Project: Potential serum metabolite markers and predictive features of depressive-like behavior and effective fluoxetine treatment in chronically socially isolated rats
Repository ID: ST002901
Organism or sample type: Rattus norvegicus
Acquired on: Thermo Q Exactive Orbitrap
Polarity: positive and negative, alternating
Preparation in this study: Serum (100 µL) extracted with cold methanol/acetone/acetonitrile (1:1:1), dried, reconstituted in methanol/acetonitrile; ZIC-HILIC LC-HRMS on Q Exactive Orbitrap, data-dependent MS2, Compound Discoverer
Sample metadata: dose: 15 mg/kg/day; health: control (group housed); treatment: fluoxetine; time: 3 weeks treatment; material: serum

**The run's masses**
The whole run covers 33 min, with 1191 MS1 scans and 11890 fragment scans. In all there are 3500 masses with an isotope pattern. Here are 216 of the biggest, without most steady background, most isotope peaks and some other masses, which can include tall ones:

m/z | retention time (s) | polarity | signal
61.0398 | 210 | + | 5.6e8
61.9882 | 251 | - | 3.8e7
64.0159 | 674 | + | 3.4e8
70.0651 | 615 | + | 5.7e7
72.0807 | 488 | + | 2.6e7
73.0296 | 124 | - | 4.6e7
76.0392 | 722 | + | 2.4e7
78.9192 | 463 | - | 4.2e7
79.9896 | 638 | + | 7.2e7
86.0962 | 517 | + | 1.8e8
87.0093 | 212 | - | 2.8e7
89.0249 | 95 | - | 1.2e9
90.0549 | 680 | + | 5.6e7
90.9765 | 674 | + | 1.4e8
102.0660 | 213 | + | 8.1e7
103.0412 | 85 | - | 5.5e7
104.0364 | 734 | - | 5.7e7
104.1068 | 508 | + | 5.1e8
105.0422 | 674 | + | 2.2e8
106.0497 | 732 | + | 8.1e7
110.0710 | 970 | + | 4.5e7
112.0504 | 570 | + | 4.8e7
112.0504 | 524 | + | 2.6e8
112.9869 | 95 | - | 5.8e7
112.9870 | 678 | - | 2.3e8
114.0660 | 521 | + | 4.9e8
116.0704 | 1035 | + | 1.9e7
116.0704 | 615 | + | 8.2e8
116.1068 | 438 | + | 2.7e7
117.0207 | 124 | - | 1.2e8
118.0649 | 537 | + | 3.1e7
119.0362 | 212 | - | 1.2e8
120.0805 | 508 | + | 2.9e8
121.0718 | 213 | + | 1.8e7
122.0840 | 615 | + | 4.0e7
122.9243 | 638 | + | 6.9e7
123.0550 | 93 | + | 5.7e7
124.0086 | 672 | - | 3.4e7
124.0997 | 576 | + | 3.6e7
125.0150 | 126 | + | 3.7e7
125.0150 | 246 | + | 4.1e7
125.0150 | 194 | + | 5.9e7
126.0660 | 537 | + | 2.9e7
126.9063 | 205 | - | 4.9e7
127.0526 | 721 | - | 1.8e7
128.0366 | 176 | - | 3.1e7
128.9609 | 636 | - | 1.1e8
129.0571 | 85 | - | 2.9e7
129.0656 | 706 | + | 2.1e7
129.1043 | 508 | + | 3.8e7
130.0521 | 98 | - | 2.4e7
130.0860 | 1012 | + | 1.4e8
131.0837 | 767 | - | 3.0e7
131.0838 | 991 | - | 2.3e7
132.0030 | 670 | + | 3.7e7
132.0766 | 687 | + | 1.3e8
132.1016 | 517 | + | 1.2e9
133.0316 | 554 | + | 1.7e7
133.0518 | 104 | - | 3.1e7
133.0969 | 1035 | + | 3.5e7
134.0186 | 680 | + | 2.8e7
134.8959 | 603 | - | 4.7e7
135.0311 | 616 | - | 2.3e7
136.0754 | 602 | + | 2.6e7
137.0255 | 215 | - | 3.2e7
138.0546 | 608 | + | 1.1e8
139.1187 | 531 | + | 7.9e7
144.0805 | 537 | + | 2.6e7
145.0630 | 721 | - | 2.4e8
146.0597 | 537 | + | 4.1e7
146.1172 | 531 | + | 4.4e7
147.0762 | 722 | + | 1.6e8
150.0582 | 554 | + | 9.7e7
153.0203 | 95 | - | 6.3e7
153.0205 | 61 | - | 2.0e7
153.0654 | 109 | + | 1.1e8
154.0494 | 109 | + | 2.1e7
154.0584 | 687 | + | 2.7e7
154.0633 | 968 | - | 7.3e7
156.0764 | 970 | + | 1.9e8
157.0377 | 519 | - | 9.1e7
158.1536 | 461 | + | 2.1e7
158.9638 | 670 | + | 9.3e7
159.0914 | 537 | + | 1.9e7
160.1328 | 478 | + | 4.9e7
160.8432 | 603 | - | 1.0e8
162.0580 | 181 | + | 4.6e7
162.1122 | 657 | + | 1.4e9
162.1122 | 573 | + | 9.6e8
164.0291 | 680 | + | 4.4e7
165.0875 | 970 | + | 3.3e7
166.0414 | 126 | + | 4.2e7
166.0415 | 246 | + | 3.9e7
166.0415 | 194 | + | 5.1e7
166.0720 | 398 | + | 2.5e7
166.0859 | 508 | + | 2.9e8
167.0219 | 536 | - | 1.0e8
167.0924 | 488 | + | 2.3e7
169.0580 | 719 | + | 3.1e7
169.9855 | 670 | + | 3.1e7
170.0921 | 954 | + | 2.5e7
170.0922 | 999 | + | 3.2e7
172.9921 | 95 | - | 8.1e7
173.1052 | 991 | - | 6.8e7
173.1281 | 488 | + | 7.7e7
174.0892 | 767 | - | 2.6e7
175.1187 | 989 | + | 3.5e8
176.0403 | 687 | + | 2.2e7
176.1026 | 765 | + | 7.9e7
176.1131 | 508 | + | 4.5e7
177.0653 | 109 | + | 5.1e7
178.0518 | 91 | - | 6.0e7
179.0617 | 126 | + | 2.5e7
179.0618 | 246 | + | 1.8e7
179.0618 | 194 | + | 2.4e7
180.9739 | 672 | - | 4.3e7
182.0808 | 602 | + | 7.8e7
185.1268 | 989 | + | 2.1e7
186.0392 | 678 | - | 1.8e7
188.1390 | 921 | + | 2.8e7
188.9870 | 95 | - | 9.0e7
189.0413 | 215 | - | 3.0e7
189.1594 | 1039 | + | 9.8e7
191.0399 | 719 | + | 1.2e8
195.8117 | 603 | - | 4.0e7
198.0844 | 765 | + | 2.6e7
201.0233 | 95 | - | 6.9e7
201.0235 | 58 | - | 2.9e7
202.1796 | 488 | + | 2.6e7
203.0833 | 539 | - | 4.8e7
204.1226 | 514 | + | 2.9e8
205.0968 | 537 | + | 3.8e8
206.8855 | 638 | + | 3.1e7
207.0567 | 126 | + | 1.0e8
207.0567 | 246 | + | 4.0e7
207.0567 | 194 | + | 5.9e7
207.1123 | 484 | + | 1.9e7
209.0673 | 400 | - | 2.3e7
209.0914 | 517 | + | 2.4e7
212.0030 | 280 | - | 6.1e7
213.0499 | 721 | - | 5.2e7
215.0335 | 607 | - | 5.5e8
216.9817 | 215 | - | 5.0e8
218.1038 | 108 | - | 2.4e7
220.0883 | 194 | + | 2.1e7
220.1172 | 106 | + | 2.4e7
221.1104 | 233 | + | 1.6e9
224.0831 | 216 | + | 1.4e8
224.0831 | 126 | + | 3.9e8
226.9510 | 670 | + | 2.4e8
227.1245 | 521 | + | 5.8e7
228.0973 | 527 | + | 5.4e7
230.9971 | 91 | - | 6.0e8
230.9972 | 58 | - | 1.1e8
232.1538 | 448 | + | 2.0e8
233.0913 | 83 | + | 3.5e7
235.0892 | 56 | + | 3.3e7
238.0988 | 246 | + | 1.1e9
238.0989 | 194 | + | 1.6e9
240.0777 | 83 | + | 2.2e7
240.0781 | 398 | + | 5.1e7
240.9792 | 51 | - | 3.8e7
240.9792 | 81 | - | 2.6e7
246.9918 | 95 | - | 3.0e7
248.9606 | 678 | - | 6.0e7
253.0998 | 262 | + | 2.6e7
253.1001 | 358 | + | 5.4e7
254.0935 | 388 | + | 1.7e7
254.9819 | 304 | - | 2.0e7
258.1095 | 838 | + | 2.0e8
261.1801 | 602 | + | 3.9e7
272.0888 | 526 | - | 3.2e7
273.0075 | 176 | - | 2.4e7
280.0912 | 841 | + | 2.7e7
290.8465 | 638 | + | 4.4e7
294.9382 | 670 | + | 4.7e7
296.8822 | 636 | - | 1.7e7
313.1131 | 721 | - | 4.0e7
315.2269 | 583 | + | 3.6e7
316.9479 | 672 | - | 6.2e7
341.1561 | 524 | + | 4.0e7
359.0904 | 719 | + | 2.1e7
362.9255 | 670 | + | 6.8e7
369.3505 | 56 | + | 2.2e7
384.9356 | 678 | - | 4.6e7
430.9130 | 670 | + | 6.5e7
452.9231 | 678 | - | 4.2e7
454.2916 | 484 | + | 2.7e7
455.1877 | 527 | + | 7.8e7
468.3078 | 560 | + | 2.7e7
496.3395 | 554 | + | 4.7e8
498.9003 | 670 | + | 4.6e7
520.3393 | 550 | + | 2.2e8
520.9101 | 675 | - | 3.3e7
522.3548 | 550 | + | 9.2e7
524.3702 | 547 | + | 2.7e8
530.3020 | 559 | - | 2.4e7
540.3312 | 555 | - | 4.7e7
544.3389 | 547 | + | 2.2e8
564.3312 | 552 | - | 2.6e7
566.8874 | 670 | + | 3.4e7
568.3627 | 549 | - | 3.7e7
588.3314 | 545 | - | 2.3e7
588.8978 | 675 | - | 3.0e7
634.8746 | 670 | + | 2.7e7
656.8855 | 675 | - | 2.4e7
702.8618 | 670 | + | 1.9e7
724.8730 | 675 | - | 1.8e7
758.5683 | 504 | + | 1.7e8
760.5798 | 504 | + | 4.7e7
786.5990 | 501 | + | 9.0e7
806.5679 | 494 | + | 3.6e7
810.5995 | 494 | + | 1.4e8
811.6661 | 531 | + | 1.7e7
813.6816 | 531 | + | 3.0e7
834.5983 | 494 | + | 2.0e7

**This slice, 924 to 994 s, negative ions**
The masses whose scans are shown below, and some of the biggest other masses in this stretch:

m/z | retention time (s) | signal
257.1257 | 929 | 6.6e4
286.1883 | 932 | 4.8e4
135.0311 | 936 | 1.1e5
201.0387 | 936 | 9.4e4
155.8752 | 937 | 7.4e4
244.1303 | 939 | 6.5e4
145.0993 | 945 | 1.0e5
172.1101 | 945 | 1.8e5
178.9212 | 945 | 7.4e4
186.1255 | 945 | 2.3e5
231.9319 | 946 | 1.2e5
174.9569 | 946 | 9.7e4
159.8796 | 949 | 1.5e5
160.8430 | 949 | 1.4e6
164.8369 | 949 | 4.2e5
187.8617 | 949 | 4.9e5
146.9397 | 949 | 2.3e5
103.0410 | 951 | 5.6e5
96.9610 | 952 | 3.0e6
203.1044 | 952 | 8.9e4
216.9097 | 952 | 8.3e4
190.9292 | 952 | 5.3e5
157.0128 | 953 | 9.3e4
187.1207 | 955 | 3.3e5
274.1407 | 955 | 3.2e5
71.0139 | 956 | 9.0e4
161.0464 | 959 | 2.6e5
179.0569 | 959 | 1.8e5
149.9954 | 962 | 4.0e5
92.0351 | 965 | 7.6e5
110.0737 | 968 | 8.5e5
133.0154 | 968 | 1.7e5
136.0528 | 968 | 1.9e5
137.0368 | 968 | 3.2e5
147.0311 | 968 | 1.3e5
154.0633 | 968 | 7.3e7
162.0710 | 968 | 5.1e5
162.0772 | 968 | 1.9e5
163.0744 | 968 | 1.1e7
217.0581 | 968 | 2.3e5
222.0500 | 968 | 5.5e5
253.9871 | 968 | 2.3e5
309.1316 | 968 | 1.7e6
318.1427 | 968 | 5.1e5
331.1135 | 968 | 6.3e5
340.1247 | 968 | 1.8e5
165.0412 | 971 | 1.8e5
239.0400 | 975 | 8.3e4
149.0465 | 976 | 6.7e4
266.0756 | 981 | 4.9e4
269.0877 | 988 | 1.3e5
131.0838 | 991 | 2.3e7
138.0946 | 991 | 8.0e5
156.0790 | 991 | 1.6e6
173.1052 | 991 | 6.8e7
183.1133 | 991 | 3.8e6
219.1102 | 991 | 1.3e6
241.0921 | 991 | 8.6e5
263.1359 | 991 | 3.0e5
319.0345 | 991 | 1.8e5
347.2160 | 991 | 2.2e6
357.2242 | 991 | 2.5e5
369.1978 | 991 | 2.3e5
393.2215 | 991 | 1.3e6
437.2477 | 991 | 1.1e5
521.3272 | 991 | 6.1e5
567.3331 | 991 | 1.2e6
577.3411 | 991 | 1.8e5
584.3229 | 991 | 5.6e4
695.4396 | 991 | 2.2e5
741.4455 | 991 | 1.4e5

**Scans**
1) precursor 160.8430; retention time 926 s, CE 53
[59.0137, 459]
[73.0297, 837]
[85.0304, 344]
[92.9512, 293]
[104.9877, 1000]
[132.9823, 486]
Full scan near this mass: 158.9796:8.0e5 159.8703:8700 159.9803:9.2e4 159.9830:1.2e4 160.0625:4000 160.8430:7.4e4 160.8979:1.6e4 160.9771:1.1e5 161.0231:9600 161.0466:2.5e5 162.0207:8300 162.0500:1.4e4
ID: Reads as inorganic or metal-containing ion. A better scan would help confirm this. The spectrum may be mixed.

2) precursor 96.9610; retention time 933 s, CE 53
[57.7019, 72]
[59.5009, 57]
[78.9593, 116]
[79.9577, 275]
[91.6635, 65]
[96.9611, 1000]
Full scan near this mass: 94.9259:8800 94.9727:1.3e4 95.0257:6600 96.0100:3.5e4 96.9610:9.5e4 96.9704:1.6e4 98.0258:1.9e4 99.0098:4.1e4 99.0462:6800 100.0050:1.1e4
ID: Reads as inorganic or metal-containing ion. A better scan would help confirm this.

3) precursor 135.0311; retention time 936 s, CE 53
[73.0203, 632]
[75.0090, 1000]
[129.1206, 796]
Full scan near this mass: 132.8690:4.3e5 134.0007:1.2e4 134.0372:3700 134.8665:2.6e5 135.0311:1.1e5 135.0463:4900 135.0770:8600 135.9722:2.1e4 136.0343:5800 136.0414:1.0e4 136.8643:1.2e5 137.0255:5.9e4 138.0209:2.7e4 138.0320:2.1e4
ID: Ion formula probably C5H3N4O-. The spectrum may be mixed.

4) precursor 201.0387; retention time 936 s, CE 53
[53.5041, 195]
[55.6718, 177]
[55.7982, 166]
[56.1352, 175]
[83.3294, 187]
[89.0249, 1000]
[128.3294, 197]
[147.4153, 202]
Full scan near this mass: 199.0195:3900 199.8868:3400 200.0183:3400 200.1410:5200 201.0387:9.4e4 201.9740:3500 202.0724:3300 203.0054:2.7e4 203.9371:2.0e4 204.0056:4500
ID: Ion formula probably C7H6N4NaO2-. Another ion of the same compound would help confirm this. Much of the strong signal is not assigned to this ion.

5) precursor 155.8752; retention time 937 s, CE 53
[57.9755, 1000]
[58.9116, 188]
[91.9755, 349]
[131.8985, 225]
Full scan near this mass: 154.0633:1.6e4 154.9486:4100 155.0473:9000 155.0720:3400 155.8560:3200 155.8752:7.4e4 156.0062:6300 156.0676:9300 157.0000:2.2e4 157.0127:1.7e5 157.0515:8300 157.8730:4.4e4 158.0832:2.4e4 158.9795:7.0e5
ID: Reads as inorganic or metal-containing ion.

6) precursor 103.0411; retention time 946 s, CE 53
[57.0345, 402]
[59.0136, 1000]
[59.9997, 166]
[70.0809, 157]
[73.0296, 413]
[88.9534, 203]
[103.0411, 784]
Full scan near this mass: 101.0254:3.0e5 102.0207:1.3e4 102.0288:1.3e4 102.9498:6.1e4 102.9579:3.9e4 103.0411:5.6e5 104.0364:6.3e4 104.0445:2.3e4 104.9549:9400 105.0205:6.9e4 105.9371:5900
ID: Unassigned.

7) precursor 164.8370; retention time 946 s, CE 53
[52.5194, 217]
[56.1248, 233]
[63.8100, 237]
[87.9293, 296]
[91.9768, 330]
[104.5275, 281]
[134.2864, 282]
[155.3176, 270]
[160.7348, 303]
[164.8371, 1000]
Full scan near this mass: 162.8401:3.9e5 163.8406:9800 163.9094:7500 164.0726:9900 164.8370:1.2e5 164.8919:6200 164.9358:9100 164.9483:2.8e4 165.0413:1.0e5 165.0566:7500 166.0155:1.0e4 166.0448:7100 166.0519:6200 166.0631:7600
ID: Reads as inorganic or metal-containing ion. A better scan would help confirm this. The spectrum may be mixed.

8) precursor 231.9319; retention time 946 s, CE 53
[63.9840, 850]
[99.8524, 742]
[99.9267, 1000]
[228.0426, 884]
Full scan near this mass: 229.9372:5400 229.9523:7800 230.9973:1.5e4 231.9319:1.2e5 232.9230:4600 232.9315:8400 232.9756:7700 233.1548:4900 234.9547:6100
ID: Reads as inorganic or metal-containing ion.

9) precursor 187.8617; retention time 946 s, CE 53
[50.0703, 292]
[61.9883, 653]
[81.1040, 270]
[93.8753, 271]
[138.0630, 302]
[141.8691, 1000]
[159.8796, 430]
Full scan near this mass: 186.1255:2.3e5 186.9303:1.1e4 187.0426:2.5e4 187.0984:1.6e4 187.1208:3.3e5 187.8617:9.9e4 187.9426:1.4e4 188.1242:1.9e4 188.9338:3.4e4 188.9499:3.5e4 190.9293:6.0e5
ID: Reads as inorganic or metal-containing ion. A better scan would help confirm this.

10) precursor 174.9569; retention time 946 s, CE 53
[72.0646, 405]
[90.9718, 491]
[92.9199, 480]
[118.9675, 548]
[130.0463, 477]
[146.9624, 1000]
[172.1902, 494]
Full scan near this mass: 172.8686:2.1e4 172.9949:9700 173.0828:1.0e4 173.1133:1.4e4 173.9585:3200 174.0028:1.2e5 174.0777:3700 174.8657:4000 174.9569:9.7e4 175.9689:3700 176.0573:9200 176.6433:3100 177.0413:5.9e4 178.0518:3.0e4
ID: Reads as inorganic or metal-containing ion.

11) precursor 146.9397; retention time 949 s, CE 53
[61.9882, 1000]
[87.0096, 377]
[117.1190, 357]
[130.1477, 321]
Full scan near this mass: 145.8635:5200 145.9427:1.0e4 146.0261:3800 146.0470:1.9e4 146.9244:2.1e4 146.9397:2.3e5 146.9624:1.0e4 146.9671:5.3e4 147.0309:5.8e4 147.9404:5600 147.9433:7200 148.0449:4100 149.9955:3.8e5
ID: Reads as inorganic or metal-containing ion. A better scan would help confirm this.

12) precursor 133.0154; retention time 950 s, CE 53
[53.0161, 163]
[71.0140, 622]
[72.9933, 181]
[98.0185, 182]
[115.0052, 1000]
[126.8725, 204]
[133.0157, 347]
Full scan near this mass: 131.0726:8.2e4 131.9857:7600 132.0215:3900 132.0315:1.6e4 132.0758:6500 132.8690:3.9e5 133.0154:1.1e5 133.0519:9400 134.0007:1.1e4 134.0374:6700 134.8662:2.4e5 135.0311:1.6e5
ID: Precursor loses H2O to 115.0052. The spectrum may be mixed.

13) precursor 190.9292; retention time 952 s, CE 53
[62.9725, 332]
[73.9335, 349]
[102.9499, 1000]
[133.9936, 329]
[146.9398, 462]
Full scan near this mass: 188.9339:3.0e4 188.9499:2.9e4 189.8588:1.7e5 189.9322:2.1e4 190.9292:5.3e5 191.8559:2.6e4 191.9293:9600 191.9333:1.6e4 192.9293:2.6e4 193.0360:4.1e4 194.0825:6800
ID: Reads as inorganic or metal-containing ion.

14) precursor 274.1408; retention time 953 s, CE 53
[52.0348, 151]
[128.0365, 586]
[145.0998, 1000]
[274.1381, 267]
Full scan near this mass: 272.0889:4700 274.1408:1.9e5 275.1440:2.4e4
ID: Ion formula probably C11H20N3O5-. A better scan would help confirm this. Much of the strong signal is not assigned to this ion.

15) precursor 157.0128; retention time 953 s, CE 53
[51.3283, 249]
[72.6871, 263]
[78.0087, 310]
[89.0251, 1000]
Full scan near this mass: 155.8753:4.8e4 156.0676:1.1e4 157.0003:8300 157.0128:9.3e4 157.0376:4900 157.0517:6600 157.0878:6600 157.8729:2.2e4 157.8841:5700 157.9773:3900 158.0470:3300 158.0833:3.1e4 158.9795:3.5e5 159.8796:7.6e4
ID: Ion formula probably C5H2N4NaO-. Another ion of the same compound would help confirm this. Much of the strong signal is not assigned to this ion.

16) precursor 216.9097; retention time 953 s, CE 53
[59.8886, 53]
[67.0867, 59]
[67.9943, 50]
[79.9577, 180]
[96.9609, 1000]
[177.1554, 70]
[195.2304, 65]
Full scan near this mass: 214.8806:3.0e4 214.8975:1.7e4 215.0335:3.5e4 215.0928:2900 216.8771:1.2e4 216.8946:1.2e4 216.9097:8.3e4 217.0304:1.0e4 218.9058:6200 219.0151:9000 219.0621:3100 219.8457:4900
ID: Reads as inorganic or metal-containing ion.

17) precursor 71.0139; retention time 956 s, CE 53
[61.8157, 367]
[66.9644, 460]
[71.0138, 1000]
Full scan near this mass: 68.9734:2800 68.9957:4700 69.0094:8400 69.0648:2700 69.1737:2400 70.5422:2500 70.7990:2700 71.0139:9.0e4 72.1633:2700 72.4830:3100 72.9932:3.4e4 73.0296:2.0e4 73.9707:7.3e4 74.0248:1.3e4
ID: Ion formula probably C3H3O2-. Another ion of the same compound would help confirm this.

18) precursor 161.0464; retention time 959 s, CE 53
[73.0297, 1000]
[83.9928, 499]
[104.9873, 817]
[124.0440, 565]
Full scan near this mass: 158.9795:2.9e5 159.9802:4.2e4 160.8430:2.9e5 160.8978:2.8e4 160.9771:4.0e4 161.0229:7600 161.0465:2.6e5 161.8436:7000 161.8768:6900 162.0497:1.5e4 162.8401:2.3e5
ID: Ion formula probably C7H5N4O-. Another ion of the same compound would help confirm this. Much of the strong signal is not assigned to this ion. The spectrum may be mixed.

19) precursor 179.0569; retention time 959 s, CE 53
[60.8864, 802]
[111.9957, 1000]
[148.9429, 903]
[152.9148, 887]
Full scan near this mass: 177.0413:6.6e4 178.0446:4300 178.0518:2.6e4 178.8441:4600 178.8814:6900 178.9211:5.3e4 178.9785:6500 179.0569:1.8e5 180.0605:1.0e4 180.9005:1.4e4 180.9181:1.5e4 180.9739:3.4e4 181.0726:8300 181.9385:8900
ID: Ion formula probably C7H7N4O2-. A better scan would help confirm this. Much of the strong signal is not assigned to this ion.

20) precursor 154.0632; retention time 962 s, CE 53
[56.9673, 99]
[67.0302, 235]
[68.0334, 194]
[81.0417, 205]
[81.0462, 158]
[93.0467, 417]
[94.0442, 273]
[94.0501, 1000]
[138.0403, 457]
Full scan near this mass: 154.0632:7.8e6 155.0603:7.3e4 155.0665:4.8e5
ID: No annotation.

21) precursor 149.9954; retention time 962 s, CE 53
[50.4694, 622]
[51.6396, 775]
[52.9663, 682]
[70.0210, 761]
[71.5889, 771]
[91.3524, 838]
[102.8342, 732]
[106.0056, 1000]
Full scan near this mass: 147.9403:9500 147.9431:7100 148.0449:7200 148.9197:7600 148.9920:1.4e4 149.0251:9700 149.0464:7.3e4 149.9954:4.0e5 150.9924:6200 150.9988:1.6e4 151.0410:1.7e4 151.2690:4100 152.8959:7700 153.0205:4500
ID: Reads as inorganic or metal-containing ion. A better scan would help confirm this.

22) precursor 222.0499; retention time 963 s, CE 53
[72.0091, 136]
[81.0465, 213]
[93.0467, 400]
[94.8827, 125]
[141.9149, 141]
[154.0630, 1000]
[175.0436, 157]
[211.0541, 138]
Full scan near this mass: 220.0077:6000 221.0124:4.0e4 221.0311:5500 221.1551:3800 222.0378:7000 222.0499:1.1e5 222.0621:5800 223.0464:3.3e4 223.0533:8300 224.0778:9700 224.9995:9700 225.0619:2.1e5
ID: Unassigned.

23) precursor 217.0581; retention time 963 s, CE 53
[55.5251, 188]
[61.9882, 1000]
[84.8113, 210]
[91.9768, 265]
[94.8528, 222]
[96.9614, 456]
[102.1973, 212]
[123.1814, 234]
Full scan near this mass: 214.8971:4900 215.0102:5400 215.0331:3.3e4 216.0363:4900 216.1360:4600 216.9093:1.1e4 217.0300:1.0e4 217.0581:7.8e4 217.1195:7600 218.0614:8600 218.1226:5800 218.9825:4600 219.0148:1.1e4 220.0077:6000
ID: Ion formula probably C7H13N4S2-. A better scan would help confirm this. Much of the strong signal is not assigned to this ion.

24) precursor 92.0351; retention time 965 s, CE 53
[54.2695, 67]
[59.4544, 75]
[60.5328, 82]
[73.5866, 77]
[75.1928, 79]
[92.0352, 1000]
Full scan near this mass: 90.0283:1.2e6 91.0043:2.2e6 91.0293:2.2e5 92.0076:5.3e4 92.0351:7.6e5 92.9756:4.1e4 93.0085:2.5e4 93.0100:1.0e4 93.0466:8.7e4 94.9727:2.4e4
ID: Ion formula probably C2H6NO3-. A better scan would help confirm this.

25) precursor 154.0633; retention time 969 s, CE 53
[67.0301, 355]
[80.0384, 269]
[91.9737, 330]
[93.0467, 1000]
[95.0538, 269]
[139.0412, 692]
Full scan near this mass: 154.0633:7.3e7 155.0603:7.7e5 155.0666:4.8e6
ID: Ion formula probably C6H8N3O2-.
Peaks:
  m/z 67.0301 C3H3N2- loss of C3H5NO2
  m/z 80.0384 C4H4N2-•
  m/z 93.0467 C5H5N2- loss of CH3NO2

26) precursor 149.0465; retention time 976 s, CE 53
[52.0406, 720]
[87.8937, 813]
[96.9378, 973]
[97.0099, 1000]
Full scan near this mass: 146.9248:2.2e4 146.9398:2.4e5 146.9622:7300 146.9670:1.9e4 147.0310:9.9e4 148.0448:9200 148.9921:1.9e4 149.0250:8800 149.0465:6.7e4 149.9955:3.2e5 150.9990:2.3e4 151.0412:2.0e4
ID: Ion formula probably C6H5N4O-. Much of the strong signal is not assigned to this ion.

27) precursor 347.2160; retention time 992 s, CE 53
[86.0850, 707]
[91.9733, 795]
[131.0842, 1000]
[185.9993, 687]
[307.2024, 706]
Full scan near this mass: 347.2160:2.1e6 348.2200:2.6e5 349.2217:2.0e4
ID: Ion formula probably C12H27N8O4-. Another ion of the same compound would help confirm this. Much of the strong signal is not assigned to this ion.

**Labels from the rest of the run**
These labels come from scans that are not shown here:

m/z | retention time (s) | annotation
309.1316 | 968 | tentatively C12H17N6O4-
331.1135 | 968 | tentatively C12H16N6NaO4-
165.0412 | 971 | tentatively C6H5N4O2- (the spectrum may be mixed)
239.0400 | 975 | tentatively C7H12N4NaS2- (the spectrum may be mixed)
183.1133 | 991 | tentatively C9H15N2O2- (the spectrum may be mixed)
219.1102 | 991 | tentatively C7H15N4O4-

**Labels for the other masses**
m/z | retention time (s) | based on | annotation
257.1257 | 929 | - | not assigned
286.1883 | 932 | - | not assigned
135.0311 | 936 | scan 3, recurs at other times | tentatively C5H3N4O- (the spectrum may be mixed) (perhaps background, or a peak's tail)
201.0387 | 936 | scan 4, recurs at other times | tentatively C7H6N4NaO2- (the spectrum may be mixed) (perhaps background, or a peak's tail)
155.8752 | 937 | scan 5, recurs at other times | probably an inorganic or metal-containing ion (perhaps background, or a peak's tail)
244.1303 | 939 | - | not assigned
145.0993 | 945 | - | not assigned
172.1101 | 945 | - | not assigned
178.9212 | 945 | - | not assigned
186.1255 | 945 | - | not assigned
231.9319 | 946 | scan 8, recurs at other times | probably an inorganic or metal-containing ion (perhaps background, or a peak's tail)
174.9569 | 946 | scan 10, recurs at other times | probably an inorganic or metal-containing ion (perhaps background, or a peak's tail)
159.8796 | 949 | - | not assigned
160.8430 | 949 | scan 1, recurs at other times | probably an inorganic or metal-containing ion (perhaps background, or a peak's tail)
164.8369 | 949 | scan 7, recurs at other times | probably an inorganic or metal-containing ion (perhaps background, or a peak's tail)
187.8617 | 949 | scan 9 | probably an inorganic or metal-containing ion
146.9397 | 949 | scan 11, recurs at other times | probably an inorganic or metal-containing ion (perhaps background, or a peak's tail)
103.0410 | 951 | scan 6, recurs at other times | not assigned (perhaps background, or a peak's tail)
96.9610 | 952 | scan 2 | probably an inorganic or metal-containing ion
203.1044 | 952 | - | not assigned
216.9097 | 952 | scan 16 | probably an inorganic or metal-containing ion
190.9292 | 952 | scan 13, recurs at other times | probably an inorganic or metal-containing ion (perhaps background, or a peak's tail)
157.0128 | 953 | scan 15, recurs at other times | tentatively C5H2N4NaO- (the spectrum may be mixed) (perhaps background, or a peak's tail)
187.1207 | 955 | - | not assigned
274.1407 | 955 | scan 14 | tentatively C11H20N3O5- (the spectrum may be mixed)
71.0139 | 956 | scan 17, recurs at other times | tentatively C3H3O2- (perhaps background, or a peak's tail)
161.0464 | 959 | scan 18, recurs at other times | tentatively C7H5N4O- (the spectrum may be mixed) (perhaps background, or a peak's tail)
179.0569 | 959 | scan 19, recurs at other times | tentatively C7H7N4O2- (the spectrum may be mixed) (perhaps background, or a peak's tail)
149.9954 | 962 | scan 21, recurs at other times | probably an inorganic or metal-containing ion (perhaps background, or a peak's tail)
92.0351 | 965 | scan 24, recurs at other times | tentatively C2H6NO3- (perhaps background, or a peak's tail)
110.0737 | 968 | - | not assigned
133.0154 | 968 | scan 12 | not assigned
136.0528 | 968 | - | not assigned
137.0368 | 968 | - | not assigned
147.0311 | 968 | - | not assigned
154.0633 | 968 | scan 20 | not assigned
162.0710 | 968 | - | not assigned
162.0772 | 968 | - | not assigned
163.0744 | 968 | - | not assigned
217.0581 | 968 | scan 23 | tentatively C7H13N4S2- (the spectrum may be mixed)
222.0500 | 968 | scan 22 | not assigned
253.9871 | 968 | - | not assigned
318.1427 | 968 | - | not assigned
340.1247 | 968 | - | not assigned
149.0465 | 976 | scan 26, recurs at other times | tentatively C6H5N4O- (the spectrum may be mixed) (perhaps background, or a peak's tail)
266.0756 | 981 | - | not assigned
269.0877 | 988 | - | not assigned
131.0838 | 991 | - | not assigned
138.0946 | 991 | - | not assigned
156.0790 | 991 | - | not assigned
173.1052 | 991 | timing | probably [M-H]- of the molecule that gives 219.1102 (tentatively C6H14N4O2)
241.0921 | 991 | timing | probably [M-H+HCOONa]- of the molecule that gives 219.1102 (tentatively C6H14N4O2)
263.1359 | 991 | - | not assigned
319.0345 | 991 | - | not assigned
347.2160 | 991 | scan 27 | tentatively C12H27N8O4- (the spectrum may be mixed), which with 393.2215, 369.1978 and 695.4396 fits [M-H]- of C12H28N8O4
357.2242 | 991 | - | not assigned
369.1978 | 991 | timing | probably [M+Na-2H]- of the molecule that gives 347.2160 (tentatively C12H28N8O4)
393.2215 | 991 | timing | probably [M+HCOO]- of the molecule that gives 347.2160 (tentatively C12H28N8O4)
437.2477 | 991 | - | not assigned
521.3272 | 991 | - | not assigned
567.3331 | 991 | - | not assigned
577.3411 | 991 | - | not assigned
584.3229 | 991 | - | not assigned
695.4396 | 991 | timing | probably [2M-H]- of the molecule that gives 347.2160 (tentatively C12H28N8O4)
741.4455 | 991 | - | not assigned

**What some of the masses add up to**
- At 991 s, 4 masses probably come from one molecule, C12H28N8O4: 347.2160 [M-H]-, 393.2215 [M+HCOO]-, 369.1978 [M+Na-2H]- and 695.4396 [2M-H]-.
- At 991 s, 3 masses probably come from one molecule, C6H14N4O2: 219.1102 [M+HCOO]-, 173.1052 [M-H]- and 241.0921 [M-H+HCOONa]-.